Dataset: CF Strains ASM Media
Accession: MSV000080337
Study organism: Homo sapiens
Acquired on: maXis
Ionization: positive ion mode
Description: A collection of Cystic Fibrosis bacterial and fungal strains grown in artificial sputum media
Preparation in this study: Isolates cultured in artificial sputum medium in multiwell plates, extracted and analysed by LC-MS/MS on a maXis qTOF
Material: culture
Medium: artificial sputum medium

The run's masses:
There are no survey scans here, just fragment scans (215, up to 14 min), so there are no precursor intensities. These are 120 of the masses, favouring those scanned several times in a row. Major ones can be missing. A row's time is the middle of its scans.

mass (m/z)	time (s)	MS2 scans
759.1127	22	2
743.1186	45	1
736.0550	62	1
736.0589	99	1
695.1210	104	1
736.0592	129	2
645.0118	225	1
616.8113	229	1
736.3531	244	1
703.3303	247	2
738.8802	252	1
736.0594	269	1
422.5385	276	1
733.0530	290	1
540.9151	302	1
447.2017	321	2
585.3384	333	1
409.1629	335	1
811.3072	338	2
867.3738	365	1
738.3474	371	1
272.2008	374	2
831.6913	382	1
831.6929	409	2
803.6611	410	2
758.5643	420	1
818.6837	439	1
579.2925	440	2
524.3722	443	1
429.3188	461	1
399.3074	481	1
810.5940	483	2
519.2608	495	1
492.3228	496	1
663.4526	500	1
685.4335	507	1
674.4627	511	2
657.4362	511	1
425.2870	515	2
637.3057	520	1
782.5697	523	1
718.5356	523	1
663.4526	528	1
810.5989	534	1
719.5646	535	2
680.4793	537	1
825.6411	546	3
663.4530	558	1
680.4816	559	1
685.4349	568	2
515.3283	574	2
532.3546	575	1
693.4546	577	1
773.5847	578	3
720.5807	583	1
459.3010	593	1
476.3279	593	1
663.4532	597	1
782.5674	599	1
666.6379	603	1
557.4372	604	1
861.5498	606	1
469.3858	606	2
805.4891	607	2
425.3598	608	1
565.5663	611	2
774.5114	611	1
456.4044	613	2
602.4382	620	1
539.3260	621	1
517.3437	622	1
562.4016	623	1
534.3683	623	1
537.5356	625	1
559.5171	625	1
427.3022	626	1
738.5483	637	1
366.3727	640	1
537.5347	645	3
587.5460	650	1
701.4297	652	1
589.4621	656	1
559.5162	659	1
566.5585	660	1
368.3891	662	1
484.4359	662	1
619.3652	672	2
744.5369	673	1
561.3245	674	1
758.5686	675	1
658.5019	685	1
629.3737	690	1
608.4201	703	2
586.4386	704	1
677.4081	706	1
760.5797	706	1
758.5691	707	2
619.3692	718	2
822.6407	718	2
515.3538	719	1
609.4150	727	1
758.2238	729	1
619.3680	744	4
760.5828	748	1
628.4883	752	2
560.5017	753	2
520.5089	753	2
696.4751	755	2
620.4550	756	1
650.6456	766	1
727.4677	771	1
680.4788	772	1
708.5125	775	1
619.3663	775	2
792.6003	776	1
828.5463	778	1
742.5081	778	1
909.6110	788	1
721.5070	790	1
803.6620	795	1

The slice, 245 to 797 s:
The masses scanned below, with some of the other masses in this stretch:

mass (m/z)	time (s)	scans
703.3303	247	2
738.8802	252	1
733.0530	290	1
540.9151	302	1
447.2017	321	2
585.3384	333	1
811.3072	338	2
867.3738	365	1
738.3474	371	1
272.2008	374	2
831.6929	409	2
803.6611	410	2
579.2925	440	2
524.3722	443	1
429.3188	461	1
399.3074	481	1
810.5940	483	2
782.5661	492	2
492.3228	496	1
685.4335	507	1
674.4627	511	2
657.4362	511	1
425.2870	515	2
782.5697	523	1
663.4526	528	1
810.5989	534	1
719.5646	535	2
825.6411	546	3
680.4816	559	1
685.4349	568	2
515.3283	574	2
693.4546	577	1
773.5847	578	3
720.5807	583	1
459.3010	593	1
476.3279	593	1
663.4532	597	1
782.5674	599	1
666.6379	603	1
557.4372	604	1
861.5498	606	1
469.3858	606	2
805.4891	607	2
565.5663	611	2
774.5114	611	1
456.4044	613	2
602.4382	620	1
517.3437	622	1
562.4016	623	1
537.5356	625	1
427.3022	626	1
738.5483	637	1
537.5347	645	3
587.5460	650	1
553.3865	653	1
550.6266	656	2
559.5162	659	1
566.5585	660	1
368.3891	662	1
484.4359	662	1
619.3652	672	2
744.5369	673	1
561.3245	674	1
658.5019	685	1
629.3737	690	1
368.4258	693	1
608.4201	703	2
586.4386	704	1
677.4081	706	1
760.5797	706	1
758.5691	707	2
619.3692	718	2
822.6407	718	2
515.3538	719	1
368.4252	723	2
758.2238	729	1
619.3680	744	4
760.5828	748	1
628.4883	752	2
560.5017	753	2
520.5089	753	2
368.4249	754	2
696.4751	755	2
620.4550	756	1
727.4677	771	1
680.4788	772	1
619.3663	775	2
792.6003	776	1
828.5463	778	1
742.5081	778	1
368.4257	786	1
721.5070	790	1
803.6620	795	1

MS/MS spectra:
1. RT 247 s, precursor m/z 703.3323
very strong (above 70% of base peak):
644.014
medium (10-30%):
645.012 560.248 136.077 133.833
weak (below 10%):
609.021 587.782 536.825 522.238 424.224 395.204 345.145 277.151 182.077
Fragments with one fitting formula: 136.077 C8H10NO+. Possible markers: 136.077 (tyrosine immonium). No formula scored well. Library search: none.

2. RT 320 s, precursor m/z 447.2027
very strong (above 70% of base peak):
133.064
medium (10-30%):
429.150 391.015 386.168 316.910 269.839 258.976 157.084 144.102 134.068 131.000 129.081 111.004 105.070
Ion formula probably C24H31O8+. Some main peaks are unassigned, so the spectrum may be mixed.

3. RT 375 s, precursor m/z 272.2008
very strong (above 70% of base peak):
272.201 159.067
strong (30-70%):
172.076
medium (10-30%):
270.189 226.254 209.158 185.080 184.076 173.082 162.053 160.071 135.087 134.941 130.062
Tentatively 2-Nonylquinolin-4(1h)-One, CCCCCCCCCc1cc(=O)c2ccccc2[nH]1 or a related isomer (C18H25NO, [M+H]+).

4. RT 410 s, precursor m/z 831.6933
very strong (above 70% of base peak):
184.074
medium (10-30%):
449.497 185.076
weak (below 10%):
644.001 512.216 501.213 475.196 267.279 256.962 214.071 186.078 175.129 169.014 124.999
Ion formula probably C47H96N2O7P+.
Fragment ions: 267.279: C17H35N2+

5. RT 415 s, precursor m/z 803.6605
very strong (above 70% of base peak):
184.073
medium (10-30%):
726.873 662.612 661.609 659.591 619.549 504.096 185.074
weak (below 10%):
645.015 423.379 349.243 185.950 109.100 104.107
Ion formula probably C45H92N2O7P+.
Fragment ions: 662.612: C42H80NO4+ | 184.073: C5H15NO4P+ | 109.100: C8H13+ | 104.107: C5H14NO+

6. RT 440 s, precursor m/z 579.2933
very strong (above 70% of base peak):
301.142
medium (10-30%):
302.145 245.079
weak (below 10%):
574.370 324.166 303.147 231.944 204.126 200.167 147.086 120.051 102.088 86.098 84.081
Ion formula probably C32H44NaO8+. A better scan would help confirm this.

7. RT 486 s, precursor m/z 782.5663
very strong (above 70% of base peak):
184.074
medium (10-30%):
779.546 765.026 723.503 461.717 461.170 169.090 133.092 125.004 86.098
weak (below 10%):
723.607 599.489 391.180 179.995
Likely formula C44H80NO8P ([M+H]+, ion C44H81NO8P+). Likely class: Glycerophospholipids.
Fragment ions: 184.074: C5H15NO4P+ | 86.098: C5H12N+

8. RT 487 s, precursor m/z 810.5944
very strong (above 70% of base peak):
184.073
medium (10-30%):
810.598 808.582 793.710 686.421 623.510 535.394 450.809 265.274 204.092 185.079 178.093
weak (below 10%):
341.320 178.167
A weak lead: PC 38:4, C46H84NO8P, [M+H]+. A better scan would help confirm this.
Fragment ions: 810.598: C46H85NO8P+ (precursor) | 535.394: C32H56O4P+ | 341.320: C25H41+ | 184.073: C5H15NO4P+

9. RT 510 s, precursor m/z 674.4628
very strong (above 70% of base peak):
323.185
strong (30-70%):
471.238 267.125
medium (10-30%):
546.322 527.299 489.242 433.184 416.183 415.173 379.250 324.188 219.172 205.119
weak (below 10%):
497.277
Ion formula probably C39H64NO8+. This ion alone may not settle the call.
Fragment ions: 433.184: C23H29O8+ | 379.250: C22H35O5+ | 323.185: C18H27O5+ | 267.125: C14H19O5+

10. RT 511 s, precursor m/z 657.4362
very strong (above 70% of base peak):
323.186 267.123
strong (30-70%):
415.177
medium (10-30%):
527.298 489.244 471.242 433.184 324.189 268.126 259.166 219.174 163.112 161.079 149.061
Tentatively CC(C)(C)c1cc(CCC(=O)OCC(CO)(CO)COC(=O)CCc2cc(C(C)(C)C)c(O)c(C(C)(C)C)c2)cc(C(C)(C)C)c1O (C39H60O8, [M+H]+). Likely class: Benzene and substituted derivatives.
Fragment ions: 527.298: C31H43O7+ (loss of C8H18O) | 489.244: C27H37O8+ (loss of C12H24) | 471.242: C27H35O7+ (loss of C12H26O) | 433.184: C23H29O8+ | 415.177: C23H27O7+ | 323.186: C18H27O5+ | 267.123: C14H19O5+ | 219.174: C15H23O+ | 163.112: C11H15O+ | 149.061: C9H9O2+
Chance of each structure for C39H60O8 [M+H]+: CC(C)(C)c1cc(CCC(=O)OCC(CO)(CO)COC(=O)CCc2cc(C(C)(C)C)c(O)c(C(C)(C)C)c2)cc(C(C)(C)C)c1O: 0.61 | CC(C)(C)c1cc(CCC(=O)OCC(C)(COC(=O)CCc2cc(C(C)(C)C)c(O)c(C(C)(C)C)c2)C(O)O)cc(C(C)(C)C)c1O: 0.07 | not listed: 0.32

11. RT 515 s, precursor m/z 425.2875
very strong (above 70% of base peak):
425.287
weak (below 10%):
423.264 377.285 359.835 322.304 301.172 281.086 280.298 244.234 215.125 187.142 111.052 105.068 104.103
Ion formula probably C22H42NaO6+. This ion alone may not settle the call.

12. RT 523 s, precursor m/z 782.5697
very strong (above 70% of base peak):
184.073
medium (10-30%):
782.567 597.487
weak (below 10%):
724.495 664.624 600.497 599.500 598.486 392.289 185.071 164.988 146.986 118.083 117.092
Probably PC 36:4, C44H80NO8P, as [M+H]+.
Fragment ions: 782.567: C44H81NO8P+ (precursor) | 724.495: C40H71NO8P+ (loss of C4H10) | 600.497: C38H66NO4+ (loss of C6H15O4P) | 184.073: C5H15NO4P+ | 117.092: C6H13O2+

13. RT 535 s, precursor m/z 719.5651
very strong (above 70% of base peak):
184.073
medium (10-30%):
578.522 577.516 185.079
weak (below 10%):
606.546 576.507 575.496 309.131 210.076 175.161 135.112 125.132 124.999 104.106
Ion formula probably C39H80N2O7P+. A better scan would help confirm this.
Fragment ions: 606.546: C38H72NO4+ | 210.076: C10H12NO4+ | 184.073: C5H15NO4P+ | 135.112: C5H15N2O2+ | 125.132: C9H17+ | 104.106: C5H14NO+

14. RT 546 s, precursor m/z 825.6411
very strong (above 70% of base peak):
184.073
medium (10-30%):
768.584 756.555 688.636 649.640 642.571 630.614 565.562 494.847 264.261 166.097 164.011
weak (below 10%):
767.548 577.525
Ion formula probably C47H90N2O7P+.
Fragment ions: 688.636: C41H87NO4P+ (loss of C6H3NO3) | 184.073: C5H15NO4P+ | 164.011: C4H7NO4P+

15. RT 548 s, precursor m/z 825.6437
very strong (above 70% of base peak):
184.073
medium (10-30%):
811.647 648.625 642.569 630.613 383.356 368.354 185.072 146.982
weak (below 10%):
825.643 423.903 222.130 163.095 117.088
Ion formula probably C47H90N2O7P+.
Fragment ions: 825.643: C47H90N2O7P+ (precursor) | 368.354: C23H46NO2+ | 222.130: C16H16N+ | 184.073: C5H15NO4P+

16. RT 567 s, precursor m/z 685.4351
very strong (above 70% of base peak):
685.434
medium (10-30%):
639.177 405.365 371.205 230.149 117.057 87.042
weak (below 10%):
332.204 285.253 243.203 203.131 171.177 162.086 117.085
Ion formula probably C42H63NaO4P+. This ion alone may not settle the call.

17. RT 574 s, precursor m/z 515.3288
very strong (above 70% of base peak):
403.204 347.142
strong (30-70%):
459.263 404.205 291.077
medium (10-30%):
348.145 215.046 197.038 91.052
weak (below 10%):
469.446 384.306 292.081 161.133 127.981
Likely formula C31H47O4P ([M+H]+, ion C31H48O4P+).
Fragment ions: 459.263: C27H40O4P+ (loss of C4H8) | 403.204: C23H32O4P+ (loss of C8H16) | 347.142: C19H24O4P+ (loss of C12H24) | 291.077: C15H16O4P+ | 215.046: C9H12O4P+ | 161.133: C12H17+
Chance of each structure for C31H47O4P [M+H]+: CC(=O)CP(=O)(Oc1ccc(C(C)(C)C)cc1C(C)(C)C)Oc1ccc(C(C)(C)C)cc1C(C)(C)C (in silico): 0.06 | CC(C)(C)c1cc2c(c(C(C)(C)C)c1)OP(=O)(O)Oc1c(cc(C(C)(C)C)cc1C(C)(C)C)CCC2: 0.06 | not listed: 0.88

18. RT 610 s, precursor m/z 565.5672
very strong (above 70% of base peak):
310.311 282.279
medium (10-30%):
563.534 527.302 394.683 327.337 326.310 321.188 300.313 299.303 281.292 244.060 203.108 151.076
Ion formula probably C36H73N2O2+.
Fragment ions: 327.337: C20H43N2O+ | 310.311: C20H40NO+ | 282.279: C18H36NO+ | 151.076: C9H11O2+
Chance of each structure for C36H72N2O2 [M+H]+: N-[2-(hexadecanoylamino)ethyl]octadecanamide, CCCCCCCCCCCCCCCCCC(=O)NCCNC(=O)CCCCCCCCCCCCCCC: 0.20 | N-[4-(hexadecanoylamino)butyl]hexadecanamide, CCCCCCCCCCCCCCCC(=O)NCCCCNC(=O)CCCCCCCCCCCCCCC: 0.06 | not listed: 0.74

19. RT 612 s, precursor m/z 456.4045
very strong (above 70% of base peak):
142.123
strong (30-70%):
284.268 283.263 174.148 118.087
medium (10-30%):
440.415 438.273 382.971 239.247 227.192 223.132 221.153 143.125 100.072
Ion formula probably C27H54NO4+.
Fragment ions: 283.263: C18H35O2+ (loss of C9H19NO2) | 223.132: C13H19O3+ | 221.153: C14H21O2+ | 174.148: C9H20NO2+ | 142.123: C8H16NO+ | 118.087: C5H12NO2+

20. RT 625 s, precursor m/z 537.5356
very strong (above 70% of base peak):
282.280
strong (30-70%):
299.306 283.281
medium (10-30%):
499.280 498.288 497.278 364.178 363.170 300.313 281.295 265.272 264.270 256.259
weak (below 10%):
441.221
Ion formula probably C34H69N2O2+.
Fragment ions: 299.306: C18H39N2O+ | 282.280: C18H36NO+ | 281.295: C18H37N2+ | 264.270: C18H34N+
Chance of each structure for C34H68N2O2 [M+H]+: N-[2-(hexadecanoylamino)ethyl]hexadecanamide, CCCCCCCCCCCCCCCC(=O)NCCNC(=O)CCCCCCCCCCCCCCC: 0.29 | 2-hexyl-N-[2-(2-hexyldecanoylamino)ethyl]decanamide, CCCCCCCCC(CCCCCC)C(=O)NCCNC(=O)C(CCCCCC)CCCCCCCC: 0.05 | not listed: 0.66

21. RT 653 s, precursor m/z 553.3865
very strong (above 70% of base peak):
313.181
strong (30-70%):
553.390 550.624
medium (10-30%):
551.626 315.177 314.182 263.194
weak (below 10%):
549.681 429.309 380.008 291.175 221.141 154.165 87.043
Tentatively vitamin e succinate, Cc1c(C)c2c(c(C)c1OC(=O)CCC(=O)O)CCC(C)(CCCC(C)CCCC(C)CCCC(C)C)O2 or a related isomer (C33H54O5, [M+Na]+).
Fragment ions: 553.390: C33H54NaO5+ (precursor) | 313.181: C20H25O3+ | 291.175: C21H23O+ | 87.043: C4H7O2+

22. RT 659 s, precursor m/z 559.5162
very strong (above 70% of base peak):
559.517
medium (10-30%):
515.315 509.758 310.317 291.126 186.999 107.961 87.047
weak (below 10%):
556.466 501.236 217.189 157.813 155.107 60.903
Ion formula probably C34H68N2NaO2+. This ion alone may not settle the call.

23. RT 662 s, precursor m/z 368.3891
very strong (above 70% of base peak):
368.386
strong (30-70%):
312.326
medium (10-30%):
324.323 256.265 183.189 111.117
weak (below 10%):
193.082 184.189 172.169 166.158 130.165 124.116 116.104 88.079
Ion formula probably C24H50NO+.

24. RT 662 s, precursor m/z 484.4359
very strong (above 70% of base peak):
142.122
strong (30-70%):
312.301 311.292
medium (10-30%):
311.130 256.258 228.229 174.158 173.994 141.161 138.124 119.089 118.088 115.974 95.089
Ion formula probably C29H58NO4+.

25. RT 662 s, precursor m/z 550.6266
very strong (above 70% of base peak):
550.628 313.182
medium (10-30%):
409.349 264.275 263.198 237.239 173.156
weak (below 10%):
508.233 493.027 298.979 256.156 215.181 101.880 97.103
Ion formula probably C38H80N+. A better scan would help confirm this. Some main peaks are unassigned, so the spectrum may be mixed.

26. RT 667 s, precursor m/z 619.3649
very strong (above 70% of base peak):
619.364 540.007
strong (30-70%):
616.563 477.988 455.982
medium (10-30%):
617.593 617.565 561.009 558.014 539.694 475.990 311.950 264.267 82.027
No formula scored well. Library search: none.

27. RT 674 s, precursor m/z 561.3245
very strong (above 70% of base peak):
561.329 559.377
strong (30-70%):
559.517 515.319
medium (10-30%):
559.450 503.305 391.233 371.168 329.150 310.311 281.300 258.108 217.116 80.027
Mass differences fit CH2O2 to 515.319. No formula scored well. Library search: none.

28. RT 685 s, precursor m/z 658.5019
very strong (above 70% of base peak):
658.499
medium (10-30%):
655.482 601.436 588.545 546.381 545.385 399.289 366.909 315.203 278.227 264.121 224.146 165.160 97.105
Ion formula probably C38H69NNaO6+. This ion alone may not settle the call.

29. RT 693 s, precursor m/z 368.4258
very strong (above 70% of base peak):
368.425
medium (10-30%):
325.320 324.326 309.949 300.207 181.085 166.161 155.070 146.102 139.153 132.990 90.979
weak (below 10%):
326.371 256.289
Ion formula probably C25H54N+. A better scan would help confirm this. Some main peaks are unassigned, so the spectrum may be mixed.

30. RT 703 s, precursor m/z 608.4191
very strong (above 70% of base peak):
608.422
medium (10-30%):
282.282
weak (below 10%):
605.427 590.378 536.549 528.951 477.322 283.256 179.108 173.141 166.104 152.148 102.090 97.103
Ion formula probably C38H55N3NaO2+. This ion alone may not settle the call.

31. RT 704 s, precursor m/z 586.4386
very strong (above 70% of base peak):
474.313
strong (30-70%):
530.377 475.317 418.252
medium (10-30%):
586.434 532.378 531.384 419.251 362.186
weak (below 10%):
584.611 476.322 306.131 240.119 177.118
Ion formula probably C38H56N3O2+. A better scan would help confirm this.
Fragment ions: 586.434: C38H56N3O2+ (precursor) | 530.377: C34H48N3O2+ (loss of C4H8) | 474.313: C30H40N3O2+ (loss of C8H16) | 418.252: C26H32N3O2+ (loss of C12H24) | 362.186: C22H24N3O2+

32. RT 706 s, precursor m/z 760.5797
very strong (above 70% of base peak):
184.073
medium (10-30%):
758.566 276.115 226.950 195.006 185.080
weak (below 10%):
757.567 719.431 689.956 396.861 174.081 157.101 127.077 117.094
A weak lead: PC 34:1, C42H82NO8P, [M+H]+.
Fragment ions: 195.006: C5H8O6P+ | 185.080: C9H13O4+ | 184.073: C5H15NO4P+ | 157.101: C12H13+ | 127.077: C7H11O2+

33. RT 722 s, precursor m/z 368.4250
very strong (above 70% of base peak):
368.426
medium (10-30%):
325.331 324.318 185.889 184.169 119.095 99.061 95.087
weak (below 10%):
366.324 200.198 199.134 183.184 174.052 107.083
Ion formula probably C25H54N+. A better scan would help confirm this.

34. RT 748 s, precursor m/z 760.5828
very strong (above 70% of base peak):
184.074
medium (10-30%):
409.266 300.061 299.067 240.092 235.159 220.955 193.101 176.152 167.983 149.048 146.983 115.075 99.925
Probably PC 34:1, C42H82NO8P, as [M+H]+.
Fragment ions: 299.067: C13H16O6P+ | 193.101: C15H13+ | 184.074: C5H15NO4P+ | 115.075: C6H11O2+

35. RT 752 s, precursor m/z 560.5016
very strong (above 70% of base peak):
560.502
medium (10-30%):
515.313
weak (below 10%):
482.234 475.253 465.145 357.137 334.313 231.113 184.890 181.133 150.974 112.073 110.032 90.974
Ion formula probably C34H67NNaO3+. This ion alone may not settle the call.

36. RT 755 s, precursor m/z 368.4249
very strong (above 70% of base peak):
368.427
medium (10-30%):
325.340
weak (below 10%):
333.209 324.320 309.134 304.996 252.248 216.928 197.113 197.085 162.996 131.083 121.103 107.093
Ion formula probably C25H54N+. A better scan would help confirm this.

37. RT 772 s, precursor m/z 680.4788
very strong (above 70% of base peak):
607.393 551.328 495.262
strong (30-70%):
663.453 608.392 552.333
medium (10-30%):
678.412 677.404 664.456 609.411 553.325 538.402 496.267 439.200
[M+NH4]+ of C42H63O4P, probably Tris(2,4-di-tert-butylphenyl)phosphate, CC(C)(C)c1ccc(OP(=O)(Oc2ccc(C(C)(C)C)cc2C(C)(C)C)Oc2ccc(C(C)(C)C)cc2C(C)(C)C)c(C(C)(C)C)c1. Likely class: Organic phosphoric acids and derivatives.
Fragment ions: 663.453: C42H64O4P+ (loss of NH3) | 607.393: C38H56O4P+ (loss of C4H11N) | 551.328: C34H48O4P+ (loss of C8H19N) | 538.402: C31H57NO4P+ (loss of C11H10) | 495.262: C30H40O4P+ (loss of C12H27N) | 439.200: C26H32O4P+
Chance of each structure for C42H63O4P [M+NH4]+: Tris(2,4-di-tert-butylphenyl)phosphate, CC(C)(C)c1ccc(OP(=O)(Oc2ccc(C(C)(C)C)cc2C(C)(C)C)Oc2ccc(C(C)(C)C)cc2C(C)(C)C)c(C(C)(C)C)c1: 0.74 | not listed: 0.26

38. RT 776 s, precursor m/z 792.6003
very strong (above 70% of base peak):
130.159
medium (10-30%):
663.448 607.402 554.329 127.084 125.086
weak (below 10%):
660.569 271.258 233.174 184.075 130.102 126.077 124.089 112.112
Fragments with one fitting formula: 130.159 C8H20N+, 112.112 C7H14N+. No formula scored well. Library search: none.

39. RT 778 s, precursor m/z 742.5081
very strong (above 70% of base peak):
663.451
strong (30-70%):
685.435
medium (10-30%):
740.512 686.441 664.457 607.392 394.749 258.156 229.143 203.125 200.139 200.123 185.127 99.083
Mass differences fit C4H8 to 686.441. No formula scored well. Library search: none.

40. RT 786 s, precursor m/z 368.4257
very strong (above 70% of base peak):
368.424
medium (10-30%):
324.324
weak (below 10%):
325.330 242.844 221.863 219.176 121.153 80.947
Ion formula probably C25H54N+.

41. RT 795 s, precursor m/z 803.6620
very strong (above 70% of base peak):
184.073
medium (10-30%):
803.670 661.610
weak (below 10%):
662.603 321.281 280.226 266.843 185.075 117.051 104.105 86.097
Likely formula C45H91N2O7P ([M+H]+, ion C45H92N2O7P+). Likely class: Glycerophospholipids.
Fragment ions: 803.670: C45H92N2O7P+ (precursor) | 321.281: C21H37O2+ | 280.226: C17H30NO2+ | 184.073: C5H15NO4P+ | 86.097: C5H12N+

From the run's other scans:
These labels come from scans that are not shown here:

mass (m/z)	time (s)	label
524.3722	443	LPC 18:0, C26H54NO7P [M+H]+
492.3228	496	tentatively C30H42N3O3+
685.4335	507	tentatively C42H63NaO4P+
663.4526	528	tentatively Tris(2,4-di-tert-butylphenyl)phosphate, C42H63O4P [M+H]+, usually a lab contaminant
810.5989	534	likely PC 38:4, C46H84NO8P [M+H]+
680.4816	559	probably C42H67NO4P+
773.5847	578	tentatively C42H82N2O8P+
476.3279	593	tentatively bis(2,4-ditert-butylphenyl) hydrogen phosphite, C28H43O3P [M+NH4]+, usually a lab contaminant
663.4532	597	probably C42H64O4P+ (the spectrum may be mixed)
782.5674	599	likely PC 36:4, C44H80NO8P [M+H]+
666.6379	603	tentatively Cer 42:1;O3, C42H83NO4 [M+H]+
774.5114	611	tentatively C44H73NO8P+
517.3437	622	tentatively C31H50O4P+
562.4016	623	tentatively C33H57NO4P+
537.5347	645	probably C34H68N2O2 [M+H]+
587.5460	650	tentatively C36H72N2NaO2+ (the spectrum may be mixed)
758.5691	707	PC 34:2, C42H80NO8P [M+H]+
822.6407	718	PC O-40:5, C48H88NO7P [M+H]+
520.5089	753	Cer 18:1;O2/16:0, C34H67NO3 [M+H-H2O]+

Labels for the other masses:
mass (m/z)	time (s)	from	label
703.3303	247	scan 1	unknown
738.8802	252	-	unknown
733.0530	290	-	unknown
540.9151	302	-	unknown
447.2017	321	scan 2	tentatively C24H31O8+ (the spectrum may be mixed)
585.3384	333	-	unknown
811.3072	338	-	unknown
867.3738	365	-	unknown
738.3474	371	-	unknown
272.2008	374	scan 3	tentatively 2-Nonylquinolin-4(1h)-One or an isomer, C18H25NO [M+H]+
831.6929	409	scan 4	tentatively C47H96N2O7P+
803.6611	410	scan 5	tentatively C45H92N2O7P+
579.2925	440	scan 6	tentatively C32H44NaO8+
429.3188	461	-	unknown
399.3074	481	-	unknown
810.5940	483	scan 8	tentatively PC 38:4, C46H84NO8P [M+H]+
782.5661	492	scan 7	probably C44H80NO8P [M+H]+
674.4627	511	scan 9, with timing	probably [M+NH4]+ of the molecule that gives 657.4362 (C39H60O8), usually a lab contaminant
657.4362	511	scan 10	tentatively CC(C)(C)c1cc(CCC(=O)OCC(CO)(CO)COC(=O)CCc2cc(C(C)(C)C)c(O)c(C(C)(C)C)c2)cc(C(C)(C)C)c1O, C39H60O8 [M+H]+, usually a lab contaminant
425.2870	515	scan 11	tentatively C22H42NaO6+
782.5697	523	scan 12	likely PC 36:4, C44H80NO8P [M+H]+
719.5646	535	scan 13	tentatively C39H80N2O7P+
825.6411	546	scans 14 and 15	tentatively C47H90N2O7P+
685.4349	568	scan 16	tentatively C42H63NaO4P+
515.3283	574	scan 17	probably C31H47O4P [M+H]+
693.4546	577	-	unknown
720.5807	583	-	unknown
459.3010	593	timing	probably [M+H]+ of the molecule that gives 476.3279 (C28H43O3P), usually a lab contaminant
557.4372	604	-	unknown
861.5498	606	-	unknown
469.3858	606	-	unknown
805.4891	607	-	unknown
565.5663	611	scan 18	tentatively C36H73N2O2+
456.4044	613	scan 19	tentatively C27H54NO4+
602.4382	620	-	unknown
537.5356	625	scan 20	tentatively C34H69N2O2+
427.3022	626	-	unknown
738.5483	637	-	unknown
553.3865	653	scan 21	tentatively vitamin e succinate or an isomer, C33H54O5 [M+Na]+
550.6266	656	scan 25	tentatively C38H80N+ (the spectrum may be mixed)
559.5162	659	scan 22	tentatively C34H68N2NaO2+
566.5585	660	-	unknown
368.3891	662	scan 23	tentatively C24H50NO+
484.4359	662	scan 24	tentatively C29H58NO4+
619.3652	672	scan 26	unknown
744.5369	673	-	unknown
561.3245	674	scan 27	unknown
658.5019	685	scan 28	tentatively C38H69NNaO6+
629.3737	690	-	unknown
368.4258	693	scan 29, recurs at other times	tentatively C25H54N+ (the spectrum may be mixed) (perhaps background, or a peak's tail)
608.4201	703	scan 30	tentatively C38H55N3NaO2+
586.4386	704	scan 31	tentatively C38H56N3O2+
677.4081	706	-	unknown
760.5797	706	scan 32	tentatively PC 34:1, C42H82NO8P [M+H]+
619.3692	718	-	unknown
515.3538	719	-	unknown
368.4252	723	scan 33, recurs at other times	tentatively C25H54N+ (perhaps background, or a peak's tail)
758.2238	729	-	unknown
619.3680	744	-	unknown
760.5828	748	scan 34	likely PC 34:1, C42H82NO8P [M+H]+
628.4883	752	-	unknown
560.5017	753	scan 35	tentatively C34H67NNaO3+
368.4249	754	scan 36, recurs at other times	tentatively C25H54N+ (perhaps background, or a peak's tail)
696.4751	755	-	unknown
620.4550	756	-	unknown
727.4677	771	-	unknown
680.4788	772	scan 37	likely Tris(2,4-di-tert-butylphenyl)phosphate, C42H63O4P [M+NH4]+, usually a lab contaminant
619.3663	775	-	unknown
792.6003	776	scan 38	unknown
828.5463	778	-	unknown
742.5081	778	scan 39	unknown
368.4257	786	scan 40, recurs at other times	tentatively C25H54N+ (perhaps background, or a peak's tail)
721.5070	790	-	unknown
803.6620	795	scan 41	probably C45H91N2O7P [M+H]+

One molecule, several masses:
- At 511 s, 2 masses probably come from one molecule, tentatively CC(C)(C)c1cc(CCC(=O)OCC(CO)(CO)COC(=O)CCc2cc(C(C)(C)C)c(O)c(C(C)(C)C)c2)cc(C(C)(C)C)c1O (C39H60O8), usually a lab contaminant: 657.4362 [M+H]+ and 674.4627 [M+NH4]+.
- At 593 s, 2 masses probably come from one molecule, tentatively bis(2,4-ditert-butylphenyl) hydrogen phosphite (C28H43O3P), usually a lab contaminant: 476.3279 [M+NH4]+ and 459.3010 [M+H]+.